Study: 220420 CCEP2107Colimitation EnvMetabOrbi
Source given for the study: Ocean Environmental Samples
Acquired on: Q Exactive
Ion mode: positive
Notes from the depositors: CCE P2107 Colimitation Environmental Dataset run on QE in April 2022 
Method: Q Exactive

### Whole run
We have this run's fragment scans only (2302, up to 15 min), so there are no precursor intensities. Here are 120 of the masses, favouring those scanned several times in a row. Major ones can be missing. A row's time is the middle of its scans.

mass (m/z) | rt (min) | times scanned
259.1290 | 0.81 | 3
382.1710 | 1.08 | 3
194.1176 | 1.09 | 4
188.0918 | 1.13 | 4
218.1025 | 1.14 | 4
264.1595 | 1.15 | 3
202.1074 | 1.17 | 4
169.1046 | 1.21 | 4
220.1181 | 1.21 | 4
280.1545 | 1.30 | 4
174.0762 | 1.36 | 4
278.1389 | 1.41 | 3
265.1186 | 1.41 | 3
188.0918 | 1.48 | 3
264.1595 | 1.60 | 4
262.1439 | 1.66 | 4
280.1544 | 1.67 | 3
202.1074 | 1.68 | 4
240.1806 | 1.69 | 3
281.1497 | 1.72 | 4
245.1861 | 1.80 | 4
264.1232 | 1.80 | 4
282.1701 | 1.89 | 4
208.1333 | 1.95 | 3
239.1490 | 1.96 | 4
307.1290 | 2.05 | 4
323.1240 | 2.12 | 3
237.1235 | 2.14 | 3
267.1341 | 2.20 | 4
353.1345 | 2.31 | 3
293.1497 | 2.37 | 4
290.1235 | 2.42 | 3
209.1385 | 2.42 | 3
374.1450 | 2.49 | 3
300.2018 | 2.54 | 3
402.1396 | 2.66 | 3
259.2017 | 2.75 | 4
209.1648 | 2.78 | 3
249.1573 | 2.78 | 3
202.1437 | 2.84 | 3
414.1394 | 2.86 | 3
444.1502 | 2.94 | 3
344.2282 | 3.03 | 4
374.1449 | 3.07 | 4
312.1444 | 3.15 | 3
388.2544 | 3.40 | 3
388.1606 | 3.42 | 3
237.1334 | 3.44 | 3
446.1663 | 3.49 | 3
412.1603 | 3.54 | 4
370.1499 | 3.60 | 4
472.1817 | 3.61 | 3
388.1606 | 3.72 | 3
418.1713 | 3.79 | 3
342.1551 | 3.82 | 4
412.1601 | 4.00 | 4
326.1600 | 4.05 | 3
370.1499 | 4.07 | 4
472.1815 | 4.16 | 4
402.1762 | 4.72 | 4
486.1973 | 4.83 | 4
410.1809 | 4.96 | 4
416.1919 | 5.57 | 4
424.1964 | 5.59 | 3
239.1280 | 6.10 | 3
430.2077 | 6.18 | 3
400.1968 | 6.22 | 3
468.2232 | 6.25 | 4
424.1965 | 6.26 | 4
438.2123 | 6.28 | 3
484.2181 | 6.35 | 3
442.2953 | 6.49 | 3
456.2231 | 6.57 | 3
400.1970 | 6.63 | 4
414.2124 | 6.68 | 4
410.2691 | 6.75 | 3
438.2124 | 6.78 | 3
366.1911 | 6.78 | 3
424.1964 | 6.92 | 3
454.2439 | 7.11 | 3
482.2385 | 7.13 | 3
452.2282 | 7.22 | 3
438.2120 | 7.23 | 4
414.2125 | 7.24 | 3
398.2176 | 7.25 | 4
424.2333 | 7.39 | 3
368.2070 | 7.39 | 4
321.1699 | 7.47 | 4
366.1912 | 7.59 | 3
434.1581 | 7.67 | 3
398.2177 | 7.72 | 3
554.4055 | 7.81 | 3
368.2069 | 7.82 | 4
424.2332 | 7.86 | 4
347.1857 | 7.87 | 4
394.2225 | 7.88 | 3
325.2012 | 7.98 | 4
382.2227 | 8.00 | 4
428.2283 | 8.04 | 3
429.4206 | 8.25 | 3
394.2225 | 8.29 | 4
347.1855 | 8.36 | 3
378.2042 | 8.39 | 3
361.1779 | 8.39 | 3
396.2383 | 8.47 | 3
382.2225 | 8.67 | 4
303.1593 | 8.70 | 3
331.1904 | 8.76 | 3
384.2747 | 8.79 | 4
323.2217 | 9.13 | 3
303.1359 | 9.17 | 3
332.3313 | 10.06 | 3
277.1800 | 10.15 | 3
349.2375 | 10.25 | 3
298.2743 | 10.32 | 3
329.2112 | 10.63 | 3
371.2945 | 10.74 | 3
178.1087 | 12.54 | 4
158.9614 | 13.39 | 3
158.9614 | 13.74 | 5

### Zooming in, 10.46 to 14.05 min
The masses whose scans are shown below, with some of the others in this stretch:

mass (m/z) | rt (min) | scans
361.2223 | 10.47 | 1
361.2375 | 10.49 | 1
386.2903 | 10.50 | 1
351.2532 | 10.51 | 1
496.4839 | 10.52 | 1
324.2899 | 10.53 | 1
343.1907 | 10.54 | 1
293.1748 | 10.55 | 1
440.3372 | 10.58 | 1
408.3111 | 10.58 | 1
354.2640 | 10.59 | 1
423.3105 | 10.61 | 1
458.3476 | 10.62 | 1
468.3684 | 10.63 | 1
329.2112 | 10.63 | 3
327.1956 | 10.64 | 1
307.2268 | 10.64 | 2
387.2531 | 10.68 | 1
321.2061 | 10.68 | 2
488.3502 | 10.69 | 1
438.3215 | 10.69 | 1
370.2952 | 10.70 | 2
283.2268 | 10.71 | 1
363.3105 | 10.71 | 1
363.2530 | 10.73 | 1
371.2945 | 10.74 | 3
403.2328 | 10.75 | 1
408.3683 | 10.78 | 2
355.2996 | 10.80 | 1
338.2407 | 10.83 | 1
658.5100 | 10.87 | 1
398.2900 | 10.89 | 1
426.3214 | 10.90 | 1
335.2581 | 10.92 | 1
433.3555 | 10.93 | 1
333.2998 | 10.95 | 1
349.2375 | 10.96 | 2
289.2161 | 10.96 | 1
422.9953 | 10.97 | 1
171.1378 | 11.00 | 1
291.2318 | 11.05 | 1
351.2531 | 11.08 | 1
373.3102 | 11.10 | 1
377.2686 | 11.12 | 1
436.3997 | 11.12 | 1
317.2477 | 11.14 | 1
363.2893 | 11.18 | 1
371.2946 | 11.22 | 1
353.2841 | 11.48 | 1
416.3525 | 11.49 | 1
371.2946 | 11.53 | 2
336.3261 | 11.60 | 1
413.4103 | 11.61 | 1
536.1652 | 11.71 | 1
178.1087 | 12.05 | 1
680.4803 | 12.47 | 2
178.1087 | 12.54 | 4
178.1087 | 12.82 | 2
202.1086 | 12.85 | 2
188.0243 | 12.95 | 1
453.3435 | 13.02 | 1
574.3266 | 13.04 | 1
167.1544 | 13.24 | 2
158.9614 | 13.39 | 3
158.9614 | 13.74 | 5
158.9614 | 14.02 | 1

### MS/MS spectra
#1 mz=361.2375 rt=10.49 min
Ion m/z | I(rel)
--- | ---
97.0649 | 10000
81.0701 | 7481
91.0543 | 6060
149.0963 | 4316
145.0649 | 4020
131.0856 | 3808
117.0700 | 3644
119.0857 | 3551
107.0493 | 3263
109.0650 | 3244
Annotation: Ion C22H33O4+, likely [M+H]+ of C22H32O4; structure open.
Peak assignments:
  m/z 81.0701 C6H9+
  m/z 91.0543 C7H7+
  m/z 97.0649 C6H9O+
  m/z 107.0493 C7H7O+
  m/z 109.0650 C7H9O+
  m/z 117.0700 C9H9+
  m/z 119.0857 C9H11+
  m/z 131.0856 C10H11+
  m/z 145.0649 C10H9O+
  m/z 149.0963 C10H13O+

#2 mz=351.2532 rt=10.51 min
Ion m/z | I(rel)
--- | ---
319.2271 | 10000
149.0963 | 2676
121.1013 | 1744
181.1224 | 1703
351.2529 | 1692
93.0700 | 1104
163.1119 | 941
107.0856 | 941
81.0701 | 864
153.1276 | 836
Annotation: Ion C21H35O4+, likely [M+H]+ of C21H34O4; structure open.
Peak assignments:
  m/z 81.0701 C6H9+
  m/z 93.0700 C7H9+
  m/z 107.0856 C8H11+
  m/z 121.1013 C9H13+
  m/z 149.0963 C10H13O+
  m/z 153.1276 C10H17O+ loss of C11H18O3
  m/z 163.1119 C11H15O+ loss of C10H20O3
  m/z 181.1224 C11H17O2+ loss of C10H18O2
  m/z 319.2271 C20H31O3+ loss of CH4O
  m/z 351.2529 C21H35O4+ precursor

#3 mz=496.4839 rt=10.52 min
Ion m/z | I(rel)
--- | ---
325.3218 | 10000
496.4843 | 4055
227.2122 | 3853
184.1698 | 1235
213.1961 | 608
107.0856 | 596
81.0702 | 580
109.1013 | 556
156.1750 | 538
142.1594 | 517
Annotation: Ion C30H62N3O2+, likely [M+H]+ of C30H61N3O2; structure open.
Peak assignments:
  m/z 81.0702 C6H9+
  m/z 107.0856 C8H11+
  m/z 109.1013 C8H13+
  m/z 142.1594 C9H20N+
  m/z 156.1750 C10H22N+
  m/z 184.1698 C11H22NO+
  m/z 213.1961 C12H25N2O+
  m/z 227.2122 C13H27N2O+
  m/z 325.3218 C20H41N2O+ loss of C10H21NO
  m/z 496.4843 C30H62N3O2+ precursor

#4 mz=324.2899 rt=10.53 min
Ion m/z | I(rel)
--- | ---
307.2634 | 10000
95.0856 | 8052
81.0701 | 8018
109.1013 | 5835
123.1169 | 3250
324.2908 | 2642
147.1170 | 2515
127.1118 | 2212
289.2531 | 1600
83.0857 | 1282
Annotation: Ion formula C20H38NO2+; adduct and structure open.
Peak assignments:
  m/z 81.0701 C6H9+
  m/z 83.0857 C6H11+
  m/z 95.0856 C7H11+
  m/z 109.1013 C8H13+
  m/z 123.1169 C9H15+
  m/z 127.1118 C8H15O+ loss of C12H23NO
  m/z 147.1170 C11H15+
  m/z 289.2531 C20H33O+ loss of H2O + NH3
  m/z 307.2634 C20H35O2+ loss of NH3
  m/z 324.2908 C20H38NO2+ precursor

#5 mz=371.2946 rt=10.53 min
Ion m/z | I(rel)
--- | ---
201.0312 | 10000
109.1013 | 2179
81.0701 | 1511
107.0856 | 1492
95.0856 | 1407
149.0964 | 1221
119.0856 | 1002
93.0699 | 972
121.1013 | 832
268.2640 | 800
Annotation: Ion C25H39O2+, likely [M+H]+ of C25H38O2; structure open.

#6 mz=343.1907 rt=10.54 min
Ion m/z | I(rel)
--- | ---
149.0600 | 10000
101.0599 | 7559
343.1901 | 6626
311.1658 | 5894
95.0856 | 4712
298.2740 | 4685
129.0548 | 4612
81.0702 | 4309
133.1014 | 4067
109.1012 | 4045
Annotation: Ion formula C21H27O4+; adduct and structure open.
Peak assignments:
  m/z 81.0702 C6H9+
  m/z 95.0856 C7H11+
  m/z 101.0599 C5H9O2+
  m/z 109.1012 C8H13+
  m/z 129.0548 C6H9O3+
  m/z 133.1014 C10H13+
  m/z 149.0600 C9H9O2+ loss of C12H18O2
  m/z 343.1901 C21H27O4+ precursor

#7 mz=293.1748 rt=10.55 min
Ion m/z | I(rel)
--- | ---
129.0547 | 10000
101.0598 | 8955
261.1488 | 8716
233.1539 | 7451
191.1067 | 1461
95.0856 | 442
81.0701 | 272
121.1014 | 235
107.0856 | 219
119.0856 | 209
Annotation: Ion C17H25O4+, likely [M+H]+ of C17H24O4; structure open.
Peak assignments:
  m/z 95.0856 C7H11+ loss of C10H14O4
  m/z 101.0598 C5H9O2+ loss of C12H16O2
  m/z 129.0547 C6H9O3+ loss of C11H16O
  m/z 191.1067 C12H15O2+ loss of C5H10O2
  m/z 233.1539 C15H21O2+ loss of C2H4O2
  m/z 261.1488 C16H21O3+ loss of CH4O
Chance of each structure for C17H24O4 [M+H]+:
  COC(=O)CCCC(=O)c1cc(C(C)C)c(OC)cc1C, p=0.11
  methyl 5-(4-ethoxy-2,3,6-trimethylphenyl)-5-oxopentanoate, CCOc1cc(C)c(C(=O)CCCC(=O)OC)c(C)c1C, p=0.06
  other, p=0.83

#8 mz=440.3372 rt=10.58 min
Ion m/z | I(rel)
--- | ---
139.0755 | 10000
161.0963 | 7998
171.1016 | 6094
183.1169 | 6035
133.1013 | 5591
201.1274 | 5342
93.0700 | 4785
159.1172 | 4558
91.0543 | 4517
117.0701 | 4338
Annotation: Ion formula probably C25H46NO5+.
Peak assignments:
  m/z 91.0543 C7H7+
  m/z 93.0700 C7H9+
  m/z 117.0701 C9H9+
  m/z 133.1013 C10H13+
  m/z 139.0755 C8H11O2+
  m/z 159.1172 C12H15+
  m/z 161.0963 C11H13O+
  m/z 171.1016 C9H15O3+
  m/z 183.1169 C14H15+
  m/z 201.1274 C14H17O+

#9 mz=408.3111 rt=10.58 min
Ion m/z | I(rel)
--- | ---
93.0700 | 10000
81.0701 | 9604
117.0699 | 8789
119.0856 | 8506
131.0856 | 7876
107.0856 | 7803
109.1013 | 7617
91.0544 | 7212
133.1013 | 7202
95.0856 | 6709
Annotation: Ion C24H42NO4+, likely [M+NH4]+ of C24H38O4; structure open.
Peak assignments:
  m/z 81.0701 C6H9+
  m/z 91.0544 C7H7+
  m/z 93.0700 C7H9+
  m/z 95.0856 C7H11+
  m/z 107.0856 C8H11+
  m/z 109.1013 C8H13+
  m/z 117.0699 C9H9+
  m/z 119.0856 C9H11+
  m/z 131.0856 C10H11+
  m/z 133.1013 C10H13+

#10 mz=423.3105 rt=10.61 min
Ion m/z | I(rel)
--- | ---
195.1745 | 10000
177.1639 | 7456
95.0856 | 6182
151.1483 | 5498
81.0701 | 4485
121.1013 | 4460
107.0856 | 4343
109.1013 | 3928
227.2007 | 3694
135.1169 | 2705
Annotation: Ion formula C25H43O5+; adduct and structure open.
Peak assignments:
  m/z 81.0701 C6H9+
  m/z 95.0856 C7H11+
  m/z 107.0856 C8H11+
  m/z 109.1013 C8H13+
  m/z 121.1013 C9H13+
  m/z 135.1169 C10H15+
  m/z 151.1483 C11H19+
  m/z 177.1639 C13H21+
  m/z 195.1745 C13H23O+
  m/z 227.2007 C14H27O2+ loss of C11H16O3

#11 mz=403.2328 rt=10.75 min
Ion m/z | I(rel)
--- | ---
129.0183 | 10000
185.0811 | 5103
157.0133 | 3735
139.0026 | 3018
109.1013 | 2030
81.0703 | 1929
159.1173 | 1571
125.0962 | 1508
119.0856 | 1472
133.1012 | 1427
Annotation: Ion formula probably C20H35O8+.
Peak assignments:
  m/z 81.0703 C6H9+
  m/z 109.1013 C8H13+
  m/z 119.0856 C9H11+
  m/z 125.0962 C8H13O+
  m/z 129.0183 C5H5O4+
  m/z 133.1012 C10H13+
  m/z 157.0133 C6H5O5+
  m/z 159.1173 C12H15+
  m/z 185.0811 C9H13O4+

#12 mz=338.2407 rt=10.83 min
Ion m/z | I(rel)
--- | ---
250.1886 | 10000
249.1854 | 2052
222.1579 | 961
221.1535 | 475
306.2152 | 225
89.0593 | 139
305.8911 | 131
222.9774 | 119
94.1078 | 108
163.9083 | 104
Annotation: Ion formula C20H33O4+; adduct and structure open. The selected precursor is its M+1 isotope peak.

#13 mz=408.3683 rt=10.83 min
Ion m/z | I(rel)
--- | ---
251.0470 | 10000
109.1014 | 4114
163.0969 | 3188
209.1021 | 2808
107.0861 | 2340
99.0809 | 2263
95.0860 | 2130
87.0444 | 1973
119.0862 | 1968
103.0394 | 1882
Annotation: Ion C22H50NO5+, likely [M+NH4]+ of C22H46O5; structure open. This scan alone may not settle the call.
Peak assignments:
  m/z 87.0444 C4H7O2+
  m/z 95.0860 C7H11+
  m/z 99.0809 C6H11O+
  m/z 103.0394 C4H7O3+
  m/z 107.0861 C8H11+
  m/z 109.1014 C8H13+
  m/z 119.0862 C9H11+
  m/z 163.0969 C7H15O4+
Chance of each structure for C22H46O5 [M+NH4]+:
  2-[2-[2-(2-tetradecoxyethoxy)ethoxy]ethoxy]ethanol, CCCCCCCCCCCCCCOCCOCCOCCOCCO, p=0.27
  other, p=0.73

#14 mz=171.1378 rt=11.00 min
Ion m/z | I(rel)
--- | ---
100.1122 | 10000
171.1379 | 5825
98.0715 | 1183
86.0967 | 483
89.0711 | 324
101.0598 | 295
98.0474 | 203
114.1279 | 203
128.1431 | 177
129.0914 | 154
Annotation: Low-mass fragments fit 100.1122 C6H14N+, 98.0715 C4H8N3+.

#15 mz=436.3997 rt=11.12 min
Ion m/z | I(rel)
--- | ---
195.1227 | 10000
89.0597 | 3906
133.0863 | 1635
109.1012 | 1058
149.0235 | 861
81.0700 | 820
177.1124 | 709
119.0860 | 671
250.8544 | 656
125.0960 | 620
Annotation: Ion C24H54NO5+, likely [M+NH4]+ of C24H50O5; structure open. Likely class: Organooxygen compounds.
Peak assignments:
  m/z 81.0700 C6H9+
  m/z 109.1012 C8H13+
  m/z 119.0860 C9H11+
  m/z 125.0960 C8H13O+
  m/z 195.1227 C8H19O5+
Chance of each structure for C24H50O5 [M+NH4]+:
  2-[2-[2-(2-hexadecoxyethoxy)ethoxy]ethoxy]ethanol, CCCCCCCCCCCCCCCCOCCOCCOCCOCCO, p=0.51
  other, p=0.49

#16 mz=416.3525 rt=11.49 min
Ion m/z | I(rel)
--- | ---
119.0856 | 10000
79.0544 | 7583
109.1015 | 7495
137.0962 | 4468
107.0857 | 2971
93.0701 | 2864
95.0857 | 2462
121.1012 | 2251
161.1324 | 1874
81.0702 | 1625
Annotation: Ion formula C27H46NO2+; adduct and structure open.
Peak assignments:
  m/z 79.0544 C6H7+
  m/z 81.0702 C6H9+
  m/z 93.0701 C7H9+
  m/z 95.0857 C7H11+
  m/z 107.0857 C8H11+
  m/z 109.1015 C8H13+
  m/z 119.0856 C9H11+
  m/z 121.1012 C9H13+
  m/z 137.0962 C9H13O+
  m/z 161.1324 C12H17+

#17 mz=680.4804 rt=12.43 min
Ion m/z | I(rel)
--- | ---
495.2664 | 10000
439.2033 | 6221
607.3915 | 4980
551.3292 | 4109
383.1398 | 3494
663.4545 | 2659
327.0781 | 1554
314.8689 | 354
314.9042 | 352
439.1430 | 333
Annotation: [M+NH4]+ of C42H63O4P, probably Tris(2,4-di-tert-butylphenyl)phosphate, CC(C)(C)c1ccc(OP(=O)(Oc2ccc(C(C)(C)C)cc2C(C)(C)C)Oc2ccc(C(C)(C)C)cc2C(C)(C)C)c(C(C)(C)C)c1.
Peak assignments:
  m/z 327.0781 C18H16O4P+
  m/z 439.2033 C26H32O4P+
  m/z 495.2664 C30H40O4P+ loss of C12H27N
  m/z 551.3292 C34H48O4P+ loss of C8H19N
  m/z 607.3915 C38H56O4P+ loss of C4H11N
  m/z 663.4545 C42H64O4P+ loss of NH3
Chance of each structure for C42H63O4P [M+NH4]+:
  Tris(2,4-di-tert-butylphenyl)phosphate, CC(C)(C)c1ccc(OP(=O)(Oc2ccc(C(C)(C)C)cc2C(C)(C)C)Oc2ccc(C(C)(C)C)cc2C(C)(C)C)c(C(C)(C)C)c1, p=0.84
  other, p=0.16

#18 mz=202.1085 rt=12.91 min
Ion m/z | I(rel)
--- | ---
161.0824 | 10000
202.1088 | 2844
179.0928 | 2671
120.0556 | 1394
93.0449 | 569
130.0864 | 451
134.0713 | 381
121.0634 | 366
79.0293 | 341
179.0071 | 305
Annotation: Ion formula C10H12N5+; adduct and structure open.
Peak assignments:
  m/z 93.0449 C5H5N2+ loss of C5H7N3
  m/z 120.0556 C6H6N3+ loss of C4H6N2
  m/z 161.0824 C8H9N4+ loss of C2H3N
  m/z 202.1088 C10H12N5+ precursor

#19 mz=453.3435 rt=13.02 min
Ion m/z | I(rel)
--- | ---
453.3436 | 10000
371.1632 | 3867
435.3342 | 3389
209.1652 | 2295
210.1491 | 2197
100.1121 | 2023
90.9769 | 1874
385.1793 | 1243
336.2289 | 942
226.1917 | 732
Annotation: Ion formula C24H45N4O4+; adduct and structure open. Likely class: Lactams.
Peak assignments:
  m/z 100.1121 C6H14N+
  m/z 209.1652 C12H21N2O+
  m/z 210.1491 C12H20NO2+
  m/z 226.1917 C12H24N3O+
  m/z 336.2289 C18H30N3O3+ loss of C6H15NO
  m/z 435.3342 C24H43N4O3+ loss of H2O
  m/z 453.3436 C24H45N4O4+ precursor

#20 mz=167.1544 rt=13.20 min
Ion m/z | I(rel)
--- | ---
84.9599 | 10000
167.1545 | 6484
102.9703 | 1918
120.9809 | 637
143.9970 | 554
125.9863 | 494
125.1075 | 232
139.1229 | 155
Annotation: Ion formula probably C10H19N2+. The call may need more than this one scan. Much of the strong signal is not assigned to this ion.

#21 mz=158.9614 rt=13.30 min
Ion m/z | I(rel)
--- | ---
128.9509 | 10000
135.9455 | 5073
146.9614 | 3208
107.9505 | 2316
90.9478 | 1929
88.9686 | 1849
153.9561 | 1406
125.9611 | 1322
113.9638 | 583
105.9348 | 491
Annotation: Reads as salt cluster ion.

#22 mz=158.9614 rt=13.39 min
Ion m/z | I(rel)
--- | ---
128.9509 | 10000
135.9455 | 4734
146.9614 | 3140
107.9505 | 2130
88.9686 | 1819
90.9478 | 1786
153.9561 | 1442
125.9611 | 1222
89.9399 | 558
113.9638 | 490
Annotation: Reads as salt cluster ion.

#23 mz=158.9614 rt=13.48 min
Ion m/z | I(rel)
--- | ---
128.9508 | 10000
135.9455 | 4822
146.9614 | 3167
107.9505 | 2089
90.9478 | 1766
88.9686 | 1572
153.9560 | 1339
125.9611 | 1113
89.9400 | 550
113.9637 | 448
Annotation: Reads as salt cluster ion.

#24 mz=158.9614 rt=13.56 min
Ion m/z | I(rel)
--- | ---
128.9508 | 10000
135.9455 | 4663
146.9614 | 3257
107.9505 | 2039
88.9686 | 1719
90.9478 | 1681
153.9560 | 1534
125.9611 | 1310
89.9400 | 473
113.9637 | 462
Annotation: Reads as salt cluster ion.

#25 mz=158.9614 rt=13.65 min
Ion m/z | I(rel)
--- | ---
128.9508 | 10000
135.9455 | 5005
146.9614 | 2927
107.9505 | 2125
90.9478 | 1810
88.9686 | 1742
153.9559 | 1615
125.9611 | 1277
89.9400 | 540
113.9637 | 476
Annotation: Reads as salt cluster ion.

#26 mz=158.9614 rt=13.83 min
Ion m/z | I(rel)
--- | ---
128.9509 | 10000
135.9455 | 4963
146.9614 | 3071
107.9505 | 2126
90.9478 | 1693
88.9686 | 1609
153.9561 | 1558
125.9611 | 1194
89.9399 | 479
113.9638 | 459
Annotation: Reads as salt cluster ion.

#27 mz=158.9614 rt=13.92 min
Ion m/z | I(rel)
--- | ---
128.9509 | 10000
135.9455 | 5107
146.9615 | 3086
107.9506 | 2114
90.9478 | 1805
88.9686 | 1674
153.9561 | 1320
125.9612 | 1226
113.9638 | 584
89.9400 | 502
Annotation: Reads as salt cluster ion.

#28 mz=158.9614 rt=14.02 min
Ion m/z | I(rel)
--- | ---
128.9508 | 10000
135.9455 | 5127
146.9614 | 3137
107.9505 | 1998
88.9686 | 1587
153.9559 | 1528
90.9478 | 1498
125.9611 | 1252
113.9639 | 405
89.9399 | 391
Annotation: Reads as salt cluster ion.

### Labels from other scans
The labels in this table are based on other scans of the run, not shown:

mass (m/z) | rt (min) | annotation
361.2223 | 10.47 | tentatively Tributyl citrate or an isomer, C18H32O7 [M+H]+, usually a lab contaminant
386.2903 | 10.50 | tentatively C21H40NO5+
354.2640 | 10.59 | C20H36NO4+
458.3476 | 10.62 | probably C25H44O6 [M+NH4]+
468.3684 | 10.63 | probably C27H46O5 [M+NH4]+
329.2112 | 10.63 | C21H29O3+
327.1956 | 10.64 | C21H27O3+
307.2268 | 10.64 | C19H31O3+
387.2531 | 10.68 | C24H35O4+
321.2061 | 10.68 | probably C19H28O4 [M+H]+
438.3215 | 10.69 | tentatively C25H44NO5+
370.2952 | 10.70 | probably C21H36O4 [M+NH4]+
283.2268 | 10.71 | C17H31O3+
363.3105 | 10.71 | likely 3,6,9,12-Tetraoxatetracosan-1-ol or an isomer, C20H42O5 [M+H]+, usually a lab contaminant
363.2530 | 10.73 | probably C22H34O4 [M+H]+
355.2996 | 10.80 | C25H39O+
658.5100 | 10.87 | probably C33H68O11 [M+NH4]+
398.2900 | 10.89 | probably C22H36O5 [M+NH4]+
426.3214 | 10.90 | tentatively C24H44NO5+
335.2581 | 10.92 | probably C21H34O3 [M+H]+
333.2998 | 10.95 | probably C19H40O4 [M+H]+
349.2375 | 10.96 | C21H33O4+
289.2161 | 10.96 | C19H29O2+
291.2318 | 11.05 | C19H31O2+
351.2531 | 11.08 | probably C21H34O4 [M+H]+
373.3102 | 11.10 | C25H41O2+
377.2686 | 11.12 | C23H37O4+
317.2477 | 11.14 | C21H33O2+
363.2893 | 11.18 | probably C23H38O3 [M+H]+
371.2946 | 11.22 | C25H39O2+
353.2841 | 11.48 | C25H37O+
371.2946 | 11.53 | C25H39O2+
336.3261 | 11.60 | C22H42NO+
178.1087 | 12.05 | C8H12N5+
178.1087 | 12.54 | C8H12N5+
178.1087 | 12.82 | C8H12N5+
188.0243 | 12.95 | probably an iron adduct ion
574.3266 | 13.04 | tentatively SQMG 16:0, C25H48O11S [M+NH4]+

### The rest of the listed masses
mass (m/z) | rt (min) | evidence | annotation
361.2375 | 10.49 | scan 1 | probably C22H32O4 [M+H]+
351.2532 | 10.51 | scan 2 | probably C21H34O4 [M+H]+
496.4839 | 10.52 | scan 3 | probably C30H61N3O2 [M+H]+
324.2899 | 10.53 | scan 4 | C20H38NO2+
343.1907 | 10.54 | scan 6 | C21H27O4+
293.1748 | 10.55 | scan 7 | probably C17H24O4 [M+H]+
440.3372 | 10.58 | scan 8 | tentatively C25H46NO5+
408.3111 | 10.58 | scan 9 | probably C24H38O4 [M+NH4]+
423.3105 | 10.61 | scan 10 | C25H43O5+
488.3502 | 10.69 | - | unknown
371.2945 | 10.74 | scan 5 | probably C25H38O2 [M+H]+
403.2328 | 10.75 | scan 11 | tentatively C20H35O8+
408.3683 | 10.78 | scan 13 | probably C22H46O5 [M+NH4]+
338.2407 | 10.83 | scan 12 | perhaps an isotope peak of C20H33O4+
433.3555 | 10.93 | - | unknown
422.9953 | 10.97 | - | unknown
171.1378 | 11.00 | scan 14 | unknown
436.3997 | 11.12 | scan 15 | probably C24H50O5 [M+NH4]+
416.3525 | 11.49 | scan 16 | C27H46NO2+
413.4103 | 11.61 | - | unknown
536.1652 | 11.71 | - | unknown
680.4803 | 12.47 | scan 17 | likely Tris(2,4-di-tert-butylphenyl)phosphate, C42H63O4P [M+NH4]+, usually a lab contaminant
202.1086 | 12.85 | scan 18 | C10H12N5+
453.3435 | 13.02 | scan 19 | C24H45N4O4+
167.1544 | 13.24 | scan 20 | tentatively C10H19N2+ (the spectrum may be mixed)
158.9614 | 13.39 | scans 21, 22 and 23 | probably a salt cluster ion
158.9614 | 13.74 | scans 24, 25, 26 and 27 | probably a salt cluster ion
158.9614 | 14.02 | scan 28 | probably a salt cluster ion